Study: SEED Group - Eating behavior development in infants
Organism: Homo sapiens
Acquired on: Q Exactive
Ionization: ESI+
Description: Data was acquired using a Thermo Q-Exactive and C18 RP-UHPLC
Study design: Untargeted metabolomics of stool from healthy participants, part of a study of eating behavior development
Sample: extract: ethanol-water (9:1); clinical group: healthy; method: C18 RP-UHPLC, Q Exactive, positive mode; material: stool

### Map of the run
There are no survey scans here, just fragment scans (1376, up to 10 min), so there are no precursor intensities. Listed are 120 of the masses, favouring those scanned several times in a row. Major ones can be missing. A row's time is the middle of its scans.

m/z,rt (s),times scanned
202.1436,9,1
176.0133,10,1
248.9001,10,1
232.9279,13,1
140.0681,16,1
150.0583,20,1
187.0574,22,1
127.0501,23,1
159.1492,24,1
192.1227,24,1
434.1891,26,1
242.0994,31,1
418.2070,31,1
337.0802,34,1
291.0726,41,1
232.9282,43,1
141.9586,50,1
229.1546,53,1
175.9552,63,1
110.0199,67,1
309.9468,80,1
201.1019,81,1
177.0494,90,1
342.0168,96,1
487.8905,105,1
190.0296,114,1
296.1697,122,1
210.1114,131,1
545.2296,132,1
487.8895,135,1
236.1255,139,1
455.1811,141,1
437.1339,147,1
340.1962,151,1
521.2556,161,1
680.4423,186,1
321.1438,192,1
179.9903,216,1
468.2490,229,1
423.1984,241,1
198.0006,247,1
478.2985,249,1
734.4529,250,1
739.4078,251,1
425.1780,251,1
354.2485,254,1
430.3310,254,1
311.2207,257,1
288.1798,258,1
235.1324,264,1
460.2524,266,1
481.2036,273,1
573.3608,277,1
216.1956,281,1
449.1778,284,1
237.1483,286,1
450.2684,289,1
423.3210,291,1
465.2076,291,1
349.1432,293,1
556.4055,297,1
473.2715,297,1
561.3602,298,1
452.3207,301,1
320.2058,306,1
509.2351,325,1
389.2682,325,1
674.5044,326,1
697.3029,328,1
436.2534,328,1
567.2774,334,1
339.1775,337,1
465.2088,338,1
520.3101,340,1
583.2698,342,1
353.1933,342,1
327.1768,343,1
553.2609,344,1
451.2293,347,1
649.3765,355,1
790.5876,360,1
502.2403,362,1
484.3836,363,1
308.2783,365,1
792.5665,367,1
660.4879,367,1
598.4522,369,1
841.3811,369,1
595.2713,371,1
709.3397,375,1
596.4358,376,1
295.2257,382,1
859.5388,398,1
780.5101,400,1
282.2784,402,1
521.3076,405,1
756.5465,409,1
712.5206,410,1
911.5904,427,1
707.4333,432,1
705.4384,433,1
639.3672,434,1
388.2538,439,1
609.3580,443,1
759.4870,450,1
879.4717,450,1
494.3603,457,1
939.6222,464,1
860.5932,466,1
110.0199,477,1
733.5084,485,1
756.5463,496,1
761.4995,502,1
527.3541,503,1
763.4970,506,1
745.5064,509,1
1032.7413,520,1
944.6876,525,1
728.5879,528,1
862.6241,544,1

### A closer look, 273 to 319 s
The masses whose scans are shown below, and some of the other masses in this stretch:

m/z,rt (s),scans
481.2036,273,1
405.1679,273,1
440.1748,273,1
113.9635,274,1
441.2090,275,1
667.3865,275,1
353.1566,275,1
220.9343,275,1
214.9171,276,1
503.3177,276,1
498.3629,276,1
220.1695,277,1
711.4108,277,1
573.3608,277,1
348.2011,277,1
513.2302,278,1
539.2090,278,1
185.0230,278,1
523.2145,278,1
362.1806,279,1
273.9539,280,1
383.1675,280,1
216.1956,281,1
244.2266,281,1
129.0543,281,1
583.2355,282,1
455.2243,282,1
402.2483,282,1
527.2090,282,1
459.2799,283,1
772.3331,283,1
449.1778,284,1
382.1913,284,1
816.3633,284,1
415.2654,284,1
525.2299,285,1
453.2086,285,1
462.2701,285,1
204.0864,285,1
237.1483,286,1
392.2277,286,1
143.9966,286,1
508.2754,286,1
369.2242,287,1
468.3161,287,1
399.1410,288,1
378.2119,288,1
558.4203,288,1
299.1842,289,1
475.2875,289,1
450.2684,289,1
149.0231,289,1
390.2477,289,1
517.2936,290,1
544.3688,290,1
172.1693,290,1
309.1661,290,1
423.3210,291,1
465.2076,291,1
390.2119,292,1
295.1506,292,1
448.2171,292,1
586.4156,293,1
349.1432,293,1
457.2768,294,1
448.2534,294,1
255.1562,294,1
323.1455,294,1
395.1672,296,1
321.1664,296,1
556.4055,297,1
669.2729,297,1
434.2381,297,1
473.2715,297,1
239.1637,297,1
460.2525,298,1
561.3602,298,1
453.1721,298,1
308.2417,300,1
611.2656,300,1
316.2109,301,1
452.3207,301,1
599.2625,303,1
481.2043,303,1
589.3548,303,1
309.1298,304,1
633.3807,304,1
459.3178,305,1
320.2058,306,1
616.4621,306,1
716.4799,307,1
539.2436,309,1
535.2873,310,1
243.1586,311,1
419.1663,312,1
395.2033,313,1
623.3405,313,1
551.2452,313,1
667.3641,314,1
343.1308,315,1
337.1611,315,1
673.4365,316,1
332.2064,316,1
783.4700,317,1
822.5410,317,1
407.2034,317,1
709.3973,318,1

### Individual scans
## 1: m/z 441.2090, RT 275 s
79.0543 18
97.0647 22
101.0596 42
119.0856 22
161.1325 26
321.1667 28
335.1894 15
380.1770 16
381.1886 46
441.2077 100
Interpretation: Ion formula probably C20H34NaO9+.
Assigned peaks: 79.0543 C6H7+ | 97.0647 C6H9O+ | 101.0596 C5H9O2+ | 119.0856 C9H11+ | 161.1325 C12H17+ | 321.1667 C16H26NaO5+ | 381.1886 C18H30NaO7+ (C2H4O2 lost) | 441.2077 C20H34NaO9+ precursor

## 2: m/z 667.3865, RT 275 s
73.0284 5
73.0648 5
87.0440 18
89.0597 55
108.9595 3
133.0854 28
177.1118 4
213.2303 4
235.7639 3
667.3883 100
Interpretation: Tentatively CCCCCC(=O)OCCOCCOCCOCCOCCOCCOCCOCCOCCOCCOCCOCCO (C30H60O14, [M+Na]+). Likely class: Fatty Acyls. This ion alone may not settle the call.
Assigned peaks: 73.0284 C3H5O2+ | 73.0648 C4H9O+ | 87.0440 C4H7O2+ | 89.0597 C4H9O2+ | 177.1118 C8H17O4+ | 667.3883 C30H60NaO14+ precursor

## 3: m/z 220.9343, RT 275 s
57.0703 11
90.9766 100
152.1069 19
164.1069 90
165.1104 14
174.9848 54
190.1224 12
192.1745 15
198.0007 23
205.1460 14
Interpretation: No formula scored well. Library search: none.

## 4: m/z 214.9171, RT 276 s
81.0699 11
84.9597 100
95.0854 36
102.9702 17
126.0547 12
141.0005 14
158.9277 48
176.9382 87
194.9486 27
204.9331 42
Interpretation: Reads as inorganic or metal-containing ion.

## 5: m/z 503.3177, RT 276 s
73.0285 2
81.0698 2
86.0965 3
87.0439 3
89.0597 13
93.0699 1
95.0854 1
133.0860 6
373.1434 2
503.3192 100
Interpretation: Small ions: 95.0854 C7H11+, 93.0699 C7H9+, 89.0597 C4H9O2+, 87.0439 C4H7O2+, 86.0965 C5H12N+, 81.0698 C6H9+, 73.0285 C3H5O2+. Commonly read as 89.0597 (polyethylene glycol unit), 86.0965 (leucine or isoleucine immonium), though other structures fit. No formula scored well. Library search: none.

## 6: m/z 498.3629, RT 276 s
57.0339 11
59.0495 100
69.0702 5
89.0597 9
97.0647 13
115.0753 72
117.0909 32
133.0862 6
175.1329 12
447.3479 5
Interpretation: Ion C24H52NO9+, likely [M+NH4]+ of C24H48O9; structure open. Likely class: Organooxygen compounds.
Assigned peaks: 57.0339 C3H5O+ | 59.0495 C3H7O+ | 69.0702 C5H9+ | 89.0597 C4H9O2+ | 97.0647 C6H9O+ | 115.0753 C6H11O2+ | 117.0909 C6H13O2+ | 175.1329 C9H19O3+

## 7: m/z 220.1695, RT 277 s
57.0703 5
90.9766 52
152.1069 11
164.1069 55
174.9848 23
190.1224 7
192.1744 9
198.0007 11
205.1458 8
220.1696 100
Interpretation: Ion C14H22NO+, likely [M+H]+ of C14H21NO; structure open.
Assigned peaks: 57.0703 C4H9+ | 152.1069 C9H14NO+ (C5H8 lost) | 164.1069 C10H14NO+ (C4H8 lost) | 190.1224 C12H16NO+ (C2H6 lost) | 192.1744 C13H22N+ (CO lost) | 205.1458 C13H19NO+• | 220.1696 C14H22NO+ precursor

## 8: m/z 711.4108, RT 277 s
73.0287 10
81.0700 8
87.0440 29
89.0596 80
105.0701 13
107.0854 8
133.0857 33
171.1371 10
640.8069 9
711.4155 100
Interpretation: Ion C32H64NaO15+, likely [M+Na]+ of C32H64O15; structure open. This ion alone may not settle the call.
Assigned peaks: 73.0287 C3H5O2+ | 81.0700 C6H9+ | 87.0440 C4H7O2+ | 89.0596 C4H9O2+ | 105.0701 C8H9+ | 107.0854 C8H11+ | 171.1371 C10H19O2+ | 711.4155 C32H64NaO15+ precursor

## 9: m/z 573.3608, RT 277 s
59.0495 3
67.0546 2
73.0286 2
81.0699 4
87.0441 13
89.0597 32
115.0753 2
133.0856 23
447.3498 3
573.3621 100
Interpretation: Ion formula probably C33H50NO7+. The selected precursor is its M+1 isotope peak.

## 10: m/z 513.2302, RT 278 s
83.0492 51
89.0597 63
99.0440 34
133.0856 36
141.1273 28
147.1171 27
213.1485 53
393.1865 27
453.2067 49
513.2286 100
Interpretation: Ion C23H38NaO11+, likely [M+Na]+ of C23H38O11; structure open. This ion alone may not settle the call.
Assigned peaks: 83.0492 C5H7O+ | 89.0597 C4H9O2+ | 99.0440 C5H7O2+ | 141.1273 C9H17O+ | 147.1171 C11H15+ | 213.1485 C12H21O3+ | 393.1865 C19H30NaO7+ | 513.2286 C23H38NaO11+ precursor

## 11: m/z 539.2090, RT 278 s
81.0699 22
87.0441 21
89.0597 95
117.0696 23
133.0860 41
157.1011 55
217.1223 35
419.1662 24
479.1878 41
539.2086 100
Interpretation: Ion formula probably C24H36NaO12+.
Assigned peaks: 81.0699 C6H9+ | 87.0441 C4H7O2+ | 89.0597 C4H9O2+ | 117.0696 C9H9+ | 157.1011 C12H13+ | 217.1223 C14H17O2+ | 419.1662 C20H28NaO8+ | 479.1878 C22H32NaO10+ (C2H4O2 lost) | 539.2086 C24H36NaO12+ precursor

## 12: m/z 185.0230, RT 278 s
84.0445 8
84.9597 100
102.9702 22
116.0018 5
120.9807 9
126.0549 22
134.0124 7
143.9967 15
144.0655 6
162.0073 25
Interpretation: Probably not a sample metabolite as such: calcium adduct ion, CaC5H9N2O3+.

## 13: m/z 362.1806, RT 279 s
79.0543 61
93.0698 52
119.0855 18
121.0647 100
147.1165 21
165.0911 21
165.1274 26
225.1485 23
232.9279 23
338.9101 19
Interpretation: Ion formula probably C16H28NO8+.
Assigned peaks: 79.0543 C6H7+ | 93.0698 C7H9+ | 119.0855 C9H11+ | 121.0647 C8H9O+ | 147.1165 C11H15+ | 165.0911 C10H13O2+ | 165.1274 C11H17O+ | 225.1485 C13H21O3+

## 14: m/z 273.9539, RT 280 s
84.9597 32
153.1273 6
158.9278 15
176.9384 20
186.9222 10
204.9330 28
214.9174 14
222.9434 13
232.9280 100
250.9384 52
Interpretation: Reads as inorganic or metal-containing ion.

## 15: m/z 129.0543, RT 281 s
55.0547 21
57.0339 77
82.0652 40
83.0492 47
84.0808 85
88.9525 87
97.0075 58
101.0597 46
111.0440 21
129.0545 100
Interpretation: Precursor loses H2O to 111.0440, CO to 101.0597, CH2O2 to 83.0492, C2H2O3 to 55.0547. Small ions: 111.0440 C6H7O2+, 101.0597 C5H9O2+, 83.0492 C5H7O+, 57.0339 C3H5O+, 55.0547 C4H7+. No formula scored well. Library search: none.

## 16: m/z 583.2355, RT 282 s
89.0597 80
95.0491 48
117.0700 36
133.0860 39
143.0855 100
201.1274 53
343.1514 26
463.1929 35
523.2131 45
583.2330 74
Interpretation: Ion formula probably C26H40NaO13+.
Assigned peaks: 89.0597 C4H9O2+ | 95.0491 C6H7O+ | 117.0700 C9H9+ | 143.0855 C11H11+ | 201.1274 C14H17O+ | 343.1514 C18H24NaO5+ | 463.1929 C22H32NaO9+ | 523.2131 C24H36NaO11+ (C2H4O2 lost) | 583.2330 C26H40NaO13+ precursor

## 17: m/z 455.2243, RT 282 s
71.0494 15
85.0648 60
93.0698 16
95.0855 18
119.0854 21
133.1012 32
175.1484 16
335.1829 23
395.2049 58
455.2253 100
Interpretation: Ion C21H36NaO9+, likely [M+Na]+ of C21H36O9; structure open.
Assigned peaks: 71.0494 C4H7O+ | 85.0648 C5H9O+ | 93.0698 C7H9+ | 95.0855 C7H11+ | 119.0854 C9H11+ | 175.1484 C13H19+ | 335.1829 C17H28NaO5+ | 395.2049 C19H32NaO7+ (C2H4O2 lost) | 455.2253 C21H36NaO9+ precursor

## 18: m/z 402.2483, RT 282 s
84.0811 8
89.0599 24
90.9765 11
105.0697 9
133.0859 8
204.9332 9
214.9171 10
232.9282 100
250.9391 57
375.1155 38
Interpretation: Ion formula probably C20H36NO7+. This scan alone may not settle the call. Some main peaks are unassigned, so the spectrum may be mixed.

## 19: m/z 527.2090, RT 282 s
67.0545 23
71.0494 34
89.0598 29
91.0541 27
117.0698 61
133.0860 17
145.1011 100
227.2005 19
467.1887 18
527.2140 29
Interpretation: Precursor loses C2H4O2 to 467.1887. Small ions: 145.1011 C11H13+, 117.0698 C9H9+, 91.0541 C7H7+, 89.0598 C4H9O2+, 71.0494 C4H7O+, 67.0545 C5H7+. Commonly read as 91.0541 (benzyl or tropylium), 89.0598 (polyethylene glycol unit), though other structures fit. Candidate ion formulas, none certain: C20H35N2O14+ 0.46; C29H35O7S+ 0.25. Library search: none.

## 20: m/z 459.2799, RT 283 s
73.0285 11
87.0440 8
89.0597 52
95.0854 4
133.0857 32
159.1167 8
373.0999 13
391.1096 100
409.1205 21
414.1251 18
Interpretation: Ion formula probably C20H43O11+. Some main peaks are unassigned, so the spectrum may be mixed.

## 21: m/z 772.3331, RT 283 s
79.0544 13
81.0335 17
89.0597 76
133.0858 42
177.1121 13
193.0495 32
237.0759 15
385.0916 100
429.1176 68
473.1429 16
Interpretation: Ion formula probably C36H54NO17+.
Chance of each structure for C36H50O17 [M+NH4]+: O=C(OCCOCCOCCOCCO)c1ccc(C(=O)OCCOCCOC(=O)c2ccc(C(=O)OCCOCCOCCOCCO)cc2)cc1 (in silico) 0.10 | none of these 0.90
Assigned peaks: 79.0544 C6H7+ | 81.0335 C5H5O+ | 89.0597 C4H9O2+ | 177.1121 C8H17O4+ | 193.0495 C10H9O4+ | 237.0759 C12H13O5+ | 385.0916 C20H17O8+

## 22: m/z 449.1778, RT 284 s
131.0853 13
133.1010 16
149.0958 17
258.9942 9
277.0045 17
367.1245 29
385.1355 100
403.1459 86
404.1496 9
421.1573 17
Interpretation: Small ions: 131.0853 C10H11+. No formula scored well. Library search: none.

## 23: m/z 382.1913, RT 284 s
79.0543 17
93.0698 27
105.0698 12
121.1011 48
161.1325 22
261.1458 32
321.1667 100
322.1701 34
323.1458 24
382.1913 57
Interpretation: Ion C18H30NaO7+, likely [M+Na]+ of C18H30O7; structure open. The selected precursor is its M+1 isotope peak.

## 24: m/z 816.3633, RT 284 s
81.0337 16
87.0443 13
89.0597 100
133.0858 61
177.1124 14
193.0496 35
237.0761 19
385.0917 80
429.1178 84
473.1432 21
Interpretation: Ion C38H58NO18+, likely [M+NH4]+ of C38H54O18; structure open.
Assigned peaks: 81.0337 C5H5O+ | 87.0443 C4H7O2+ | 89.0597 C4H9O2+ | 177.1124 C8H17O4+ | 193.0496 C10H9O4+ | 237.0761 C12H13O5+ | 385.0917 C20H17O8+ | 429.1178 C22H21O9+

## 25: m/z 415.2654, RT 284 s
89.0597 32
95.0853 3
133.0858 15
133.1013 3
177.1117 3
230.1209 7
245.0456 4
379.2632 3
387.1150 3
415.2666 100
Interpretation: Small ions: 95.0853 C7H11+, 89.0597 C4H9O2+. Commonly read as 89.0597 (polyethylene glycol unit), though other structures fit. No formula scored well. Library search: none.

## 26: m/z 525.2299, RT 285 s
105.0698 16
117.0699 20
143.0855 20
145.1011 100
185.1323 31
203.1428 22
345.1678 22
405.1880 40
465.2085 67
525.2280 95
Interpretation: Ion C24H38NaO11+, likely [M+Na]+ of C24H38O11; structure open.
Assigned peaks: 105.0698 C8H9+ | 117.0699 C9H9+ | 143.0855 C11H11+ | 145.1011 C11H13+ | 185.1323 C14H17+ | 203.1428 C14H19O+ | 345.1678 C18H26NaO5+ | 405.1880 C20H30NaO7+ | 465.2085 C22H34NaO9+ (C2H4O2 lost) | 525.2280 C24H38NaO11+ precursor

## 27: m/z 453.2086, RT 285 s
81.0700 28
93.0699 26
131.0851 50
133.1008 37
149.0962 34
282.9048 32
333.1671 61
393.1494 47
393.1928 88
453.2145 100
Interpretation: Small ions: 149.0962 C10H13O+, 131.0851 C10H11+, 93.0699 C7H9+, 81.0700 C6H9+. No formula scored well. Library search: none.

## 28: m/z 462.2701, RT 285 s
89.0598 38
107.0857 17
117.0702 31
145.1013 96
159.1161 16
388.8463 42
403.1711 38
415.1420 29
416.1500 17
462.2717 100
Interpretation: Ion formula probably C22H40NO9+. This ion alone may not settle the call.
Assigned peaks: 89.0598 C4H9O2+ | 107.0857 C8H11+ | 117.0702 C9H9+ | 145.1013 C11H13+ | 159.1161 C12H15+ | 462.2717 C22H40NO9+ precursor

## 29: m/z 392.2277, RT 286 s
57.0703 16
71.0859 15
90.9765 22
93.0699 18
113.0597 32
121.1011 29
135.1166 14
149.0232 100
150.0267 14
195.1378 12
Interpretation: Ion C18H34NO8+, likely [M+NH4]+ of C18H30O8; structure open. Likely class: Carboxylic acids and derivatives. This scan alone may not settle the call.
Assigned peaks: 57.0703 C4H9+ | 71.0859 C5H11+ | 93.0699 C7H9+ | 113.0597 C6H9O2+ | 121.1011 C9H13+ | 135.1166 C10H15+ | 149.0232 C8H5O3+ | 195.1378 C12H19O2+

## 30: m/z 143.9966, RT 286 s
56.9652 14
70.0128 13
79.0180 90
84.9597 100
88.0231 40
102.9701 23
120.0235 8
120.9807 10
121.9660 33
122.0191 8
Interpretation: Small ions: 79.0180 C5H3O+. No formula scored well. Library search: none.

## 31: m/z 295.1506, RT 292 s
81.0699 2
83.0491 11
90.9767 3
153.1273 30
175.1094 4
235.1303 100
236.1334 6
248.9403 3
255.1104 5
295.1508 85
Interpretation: Ion C14H24NaO5+, likely [M+Na]+ of C14H24O5; structure open.
Chance of each structure for C14H24O5 [M+Na]+: CC(=O)OC1CC(C(C)(C)O)C(OC(C)=O)CC1C 0.32 | CC(=O)OCC(C)C1OCC(OC(C)=O)C(C)C1C 0.05 | CCC1(C(C)C)OC(OC(C)=O)C(OC(C)=O)C1C 0.05 | [(3R,4S)-2-acetyloxy-4,5,5-triethyloxolan-3-yl] acetate, CCC1C(OC(C)=O)C(OC(C)=O)OC1(CC)CC 0.04 | none of these 0.54
Assigned peaks: 83.0491 C5H7O+ | 153.1273 C10H17O+ | 235.1303 C12H20NaO3+ (C2H4O2 lost) | 295.1508 C14H24NaO5+ precursor

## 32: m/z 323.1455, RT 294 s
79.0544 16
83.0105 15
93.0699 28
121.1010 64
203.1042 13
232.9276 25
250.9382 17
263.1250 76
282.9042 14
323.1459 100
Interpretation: Ion C15H24NaO6+, likely [M+Na]+ of C15H24O6; structure open.
Assigned peaks: 79.0544 C6H7+ | 83.0105 C2H4NaO2+ | 93.0699 C7H9+ | 121.1010 C9H13+ | 203.1042 C11H16NaO2+ | 263.1250 C13H20NaO4+ (C2H4O2 lost) | 323.1459 C15H24NaO6+ precursor

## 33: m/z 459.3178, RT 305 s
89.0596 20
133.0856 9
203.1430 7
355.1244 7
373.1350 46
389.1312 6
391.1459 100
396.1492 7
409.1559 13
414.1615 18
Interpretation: Ion formula probably C25H44N2NaO4+. This ion alone may not settle the call. Some main peaks are unassigned, so the spectrum may be mixed.

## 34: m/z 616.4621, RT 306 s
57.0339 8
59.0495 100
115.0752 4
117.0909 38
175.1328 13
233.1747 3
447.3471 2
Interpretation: [M+NH4]+ of C30H62O11, probably PPG (10), CC(O)COC(C)COC(C)COC(C)COC(C)COC(C)COC(C)COC(C)COC(C)COC(C)CO. Likely class: Organooxygen compounds.
Chance of each structure for C30H62O11 [M+NH4]+: PPG (10), CC(O)COC(C)COC(C)COC(C)COC(C)COC(C)COC(C)COC(C)COC(C)COC(C)CO 0.81 | CC(O)COC(C)COC(C)COC(C)COC(C)COCC(C)OCC(C)OCC(C)OCC(C)OCC(C)O 0.06 | none of these 0.13
Assigned peaks: 57.0339 C3H5O+ | 59.0495 C3H7O+ | 115.0752 C6H11O2+ | 117.0909 C6H13O2+ | 175.1328 C9H19O3+

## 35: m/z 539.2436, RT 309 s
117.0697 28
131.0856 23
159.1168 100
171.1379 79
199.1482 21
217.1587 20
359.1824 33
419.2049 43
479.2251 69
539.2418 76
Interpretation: Precursor loses C6H12O6 to 359.1824. Small ions: 171.1379 C10H19O2+, 159.1168 C12H15+, 131.0856 C10H11+, 117.0697 C9H9+. No formula scored well. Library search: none.

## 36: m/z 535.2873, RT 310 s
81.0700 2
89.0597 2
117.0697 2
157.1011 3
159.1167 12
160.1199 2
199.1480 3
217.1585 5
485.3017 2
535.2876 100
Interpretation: Small ions: 159.1167 C12H15+, 157.1011 C12H13+, 117.0697 C9H9+, 89.0597 C4H9O2+, 81.0700 C6H9+. Commonly read as 89.0597 (polyethylene glycol unit), though other structures fit. No formula scored well. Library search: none.

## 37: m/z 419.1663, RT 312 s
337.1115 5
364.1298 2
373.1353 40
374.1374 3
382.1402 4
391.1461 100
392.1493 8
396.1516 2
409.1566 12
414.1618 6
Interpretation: Candidate ion formulas, none certain: C17H27N2O10+ 0.09. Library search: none.

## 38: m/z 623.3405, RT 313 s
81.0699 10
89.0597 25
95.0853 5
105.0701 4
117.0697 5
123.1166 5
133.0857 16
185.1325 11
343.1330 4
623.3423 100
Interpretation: Small ions: 123.1166 C9H15+, 117.0697 C9H9+, 105.0701 C8H9+, 95.0853 C7H11+, 89.0597 C4H9O2+, 81.0699 C6H9+. Commonly read as 89.0597 (polyethylene glycol unit), though other structures fit. No formula scored well. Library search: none.

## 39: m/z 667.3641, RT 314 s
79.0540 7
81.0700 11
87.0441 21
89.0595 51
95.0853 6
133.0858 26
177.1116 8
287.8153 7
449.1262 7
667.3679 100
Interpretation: Small ions: 95.0853 C7H11+, 89.0595 C4H9O2+, 87.0441 C4H7O2+, 81.0700 C6H9+, 79.0540 C6H7+. Commonly read as 89.0595 (polyethylene glycol unit), though other structures fit. No formula scored well. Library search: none.

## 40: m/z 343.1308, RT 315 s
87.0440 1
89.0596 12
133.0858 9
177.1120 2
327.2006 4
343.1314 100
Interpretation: Ion formula probably C18H24KO4+.
Assigned peaks: 87.0440 C4H7O2+ | 343.1314 C18H24KO4+ precursor

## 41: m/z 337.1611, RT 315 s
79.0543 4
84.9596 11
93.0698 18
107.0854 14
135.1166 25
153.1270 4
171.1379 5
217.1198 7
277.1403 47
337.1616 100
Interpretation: Ion C16H26NaO6+, likely [M+Na]+ of C16H26O6; structure open.
Chance of each structure for C16H26O6 [M+Na]+: CC(=O)OCC(C)C1CC(OC(C)=O)C(C)C1COC(C)=O 0.24 | CC(=O)OCC1(C)CCCC(OC(C)=O)C1(C)COC(C)=O 0.11 | CC(=O)OC1CC(C)(C(C)C)CC(OC(C)=O)C1OC(C)=O 0.08 | CC(=O)OCC(OC(C)=O)C(C)(C)C(C=C(C)C)OC(C)=O 0.08 | none of these 0.49
Assigned peaks: 79.0543 C6H7+ | 93.0698 C7H9+ | 107.0854 C8H11+ | 135.1166 C10H15+ | 153.1270 C10H17O+ | 171.1379 C10H19O2+ | 217.1198 C12H18NaO2+ | 277.1403 C14H22NaO4+ (C2H4O2 lost) | 337.1616 C16H26NaO6+ precursor

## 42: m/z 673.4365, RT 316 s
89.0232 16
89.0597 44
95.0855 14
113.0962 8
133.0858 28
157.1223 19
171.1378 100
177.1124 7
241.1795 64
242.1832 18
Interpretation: Ion C32H65O14+, likely [M+H]+ of C32H64O14; structure open.
Assigned peaks: 89.0232 C3H5O3+ | 89.0597 C4H9O2+ | 95.0855 C7H11+ | 113.0962 C7H13O+ | 157.1223 C9H17O2+ | 171.1378 C10H19O2+ | 177.1124 C8H17O4+ | 241.1795 C14H25O3+

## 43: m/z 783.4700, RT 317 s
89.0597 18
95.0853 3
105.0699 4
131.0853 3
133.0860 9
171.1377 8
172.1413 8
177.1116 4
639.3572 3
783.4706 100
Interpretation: Ion formula probably C36H72NaO16+.
Chance of each structure for C36H72O16 [M+Na]+: CCCCC(CC)C(=O)OCCOCCOCCOCCOCCOCCOCCOCCOCCOCCOCCOCCOCCOCCO 0.20 | CCCCCCCC(=O)OCCOCCOCCOCCOCCOCCOCCOCCOCCOCCOCCOCCOCCOCCO 0.11 | none of these 0.69
Assigned peaks: 89.0597 C4H9O2+ | 95.0853 C7H11+ | 105.0699 C8H9+ | 131.0853 C10H11+ | 171.1377 C10H19O2+ | 177.1116 C8H17O4+ | 639.3572 C28H56NaO14+ | 783.4706 C36H72NaO16+ precursor

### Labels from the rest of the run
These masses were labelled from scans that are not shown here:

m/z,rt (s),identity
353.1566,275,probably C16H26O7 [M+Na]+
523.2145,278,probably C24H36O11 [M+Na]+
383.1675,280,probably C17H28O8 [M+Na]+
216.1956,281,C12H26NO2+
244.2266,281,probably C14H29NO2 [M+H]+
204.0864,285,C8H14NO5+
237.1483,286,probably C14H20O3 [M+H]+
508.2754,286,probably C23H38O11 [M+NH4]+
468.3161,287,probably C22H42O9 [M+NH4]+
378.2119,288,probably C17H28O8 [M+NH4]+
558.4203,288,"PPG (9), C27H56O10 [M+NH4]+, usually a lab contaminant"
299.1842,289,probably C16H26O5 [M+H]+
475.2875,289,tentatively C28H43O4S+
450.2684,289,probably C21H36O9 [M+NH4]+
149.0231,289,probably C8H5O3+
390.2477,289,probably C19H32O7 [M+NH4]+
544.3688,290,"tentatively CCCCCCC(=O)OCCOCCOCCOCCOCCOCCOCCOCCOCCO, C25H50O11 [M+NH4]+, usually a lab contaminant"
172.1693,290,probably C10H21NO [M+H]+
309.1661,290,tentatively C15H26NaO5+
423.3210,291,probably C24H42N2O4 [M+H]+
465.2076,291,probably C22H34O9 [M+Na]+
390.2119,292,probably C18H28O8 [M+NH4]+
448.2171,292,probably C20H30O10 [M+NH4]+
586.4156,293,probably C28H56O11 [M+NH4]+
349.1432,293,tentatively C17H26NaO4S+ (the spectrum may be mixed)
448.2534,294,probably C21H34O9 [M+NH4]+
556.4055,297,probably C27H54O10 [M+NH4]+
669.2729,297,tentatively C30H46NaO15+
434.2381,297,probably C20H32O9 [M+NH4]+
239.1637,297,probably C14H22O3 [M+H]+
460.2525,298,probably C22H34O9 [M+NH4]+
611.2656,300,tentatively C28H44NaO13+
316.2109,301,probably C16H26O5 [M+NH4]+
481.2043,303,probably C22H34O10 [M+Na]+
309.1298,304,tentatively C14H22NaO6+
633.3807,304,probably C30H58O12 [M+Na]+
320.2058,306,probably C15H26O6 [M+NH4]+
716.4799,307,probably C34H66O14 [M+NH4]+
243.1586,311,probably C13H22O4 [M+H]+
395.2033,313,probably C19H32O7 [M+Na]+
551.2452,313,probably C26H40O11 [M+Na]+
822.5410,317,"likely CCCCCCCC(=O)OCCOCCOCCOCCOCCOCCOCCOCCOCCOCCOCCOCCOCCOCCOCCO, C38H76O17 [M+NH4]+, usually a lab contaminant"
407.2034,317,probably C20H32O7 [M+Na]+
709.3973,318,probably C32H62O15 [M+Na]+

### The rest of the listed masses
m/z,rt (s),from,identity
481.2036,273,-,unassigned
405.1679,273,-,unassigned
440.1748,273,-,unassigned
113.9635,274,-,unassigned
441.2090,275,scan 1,tentatively C20H34NaO9+
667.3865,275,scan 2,"tentatively CCCCCC(=O)OCCOCCOCCOCCOCCOCCOCCOCCOCCOCCOCCOCCO, C30H60O14 [M+Na]+, usually a lab contaminant"
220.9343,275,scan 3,unassigned
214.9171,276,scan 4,probably an inorganic or metal-containing ion
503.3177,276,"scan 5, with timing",probably [M+Na]+ of the molecule that gives 498.3629 (C24H48O9)
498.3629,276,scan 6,probably C24H48O9 [M+NH4]+
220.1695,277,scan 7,probably C14H21NO [M+H]+
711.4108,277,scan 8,probably C32H64O15 [M+Na]+
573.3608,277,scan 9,perhaps an isotope peak of C33H50NO7+
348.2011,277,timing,probably [M+NH4]+ of the molecule that gives 353.1566 (C16H26O7)
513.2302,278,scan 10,probably C23H38O11 [M+Na]+
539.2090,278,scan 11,tentatively C24H36NaO12+
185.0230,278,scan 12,probably a calcium adduct ion
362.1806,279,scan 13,tentatively C16H28NO8+
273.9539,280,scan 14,probably an inorganic or metal-containing ion
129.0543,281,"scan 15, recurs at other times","unassigned (perhaps background, or a peak's tail)"
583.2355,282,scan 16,tentatively C26H40NaO13+
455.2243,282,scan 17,probably C21H36O9 [M+Na]+
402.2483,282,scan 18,tentatively C20H36NO7+ (the spectrum may be mixed)
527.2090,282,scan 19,unassigned
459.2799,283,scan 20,tentatively C20H43O11+ (the spectrum may be mixed)
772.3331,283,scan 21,tentatively C36H54NO17+
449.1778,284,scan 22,unassigned
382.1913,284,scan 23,perhaps an isotope peak of C18H30NaO7+
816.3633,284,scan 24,probably C38H54O18 [M+NH4]+
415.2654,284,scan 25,unassigned
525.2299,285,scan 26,probably C24H38O11 [M+Na]+
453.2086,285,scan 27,unassigned
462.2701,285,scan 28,tentatively C22H40NO9+
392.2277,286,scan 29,probably C18H30O8 [M+NH4]+
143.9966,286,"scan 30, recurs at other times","unassigned (perhaps background, or a peak's tail)"
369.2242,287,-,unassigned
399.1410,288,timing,probably [M+K]+ of the molecule that gives 378.2119 (C17H28O8)
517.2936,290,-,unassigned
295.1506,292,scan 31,probably C14H24O5 [M+Na]+
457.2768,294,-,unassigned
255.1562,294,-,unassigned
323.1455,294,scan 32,probably C15H24O6 [M+Na]+
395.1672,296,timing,probably [M+Na]+ of the molecule that gives 390.2119 (C18H28O8)
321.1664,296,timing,probably [M+Na]+ of the molecule that gives 316.2109 (C16H26O5)
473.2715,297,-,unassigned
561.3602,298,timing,probably [M+Na]+ of the molecule that gives 556.4055 (C27H54O10)
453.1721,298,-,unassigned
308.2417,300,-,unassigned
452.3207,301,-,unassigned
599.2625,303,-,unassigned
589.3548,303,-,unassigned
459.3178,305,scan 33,tentatively C25H44N2NaO4+ (the spectrum may be mixed)
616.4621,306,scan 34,"likely PPG (10), C30H62O11 [M+NH4]+, usually a lab contaminant"
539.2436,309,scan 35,unassigned
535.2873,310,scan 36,unassigned
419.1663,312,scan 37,unassigned
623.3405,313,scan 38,unassigned
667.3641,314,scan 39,unassigned
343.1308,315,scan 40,tentatively C18H24KO4+
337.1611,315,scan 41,probably C16H26O6 [M+Na]+
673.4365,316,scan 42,probably C32H64O14 [M+H]+
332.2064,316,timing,probably [M+NH4]+ of the molecule that gives 337.1611 (C16H26O6)
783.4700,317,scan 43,tentatively C36H72NaO16+

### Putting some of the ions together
- At 275 s, 2 masses probably come from one molecule, C16H26O7: 353.1566 [M+Na]+ and 348.2011 [M+NH4]+.
- At 276 s, 2 masses probably come from one molecule, C24H48O9: 498.3629 [M+NH4]+ and 503.3177 [M+Na]+.
- At 288 s, 2 masses probably come from one molecule, C17H28O8: 378.2119 [M+NH4]+ and 399.1410 [M+K]+.
- At 292 s, 2 masses probably come from one molecule, C18H28O8: 390.2119 [M+NH4]+ and 395.1672 [M+Na]+.
- At 297 s, 2 masses probably come from one molecule, C27H54O10: 556.4055 [M+NH4]+ and 561.3602 [M+Na]+.
- At 301 s, 2 masses probably come from one molecule, C16H26O5: 316.2109 [M+NH4]+ and 321.1664 [M+Na]+.
- At 315 s, 2 masses probably come from one molecule, C16H26O6: 337.1611 [M+Na]+ and 332.2064 [M+NH4]+.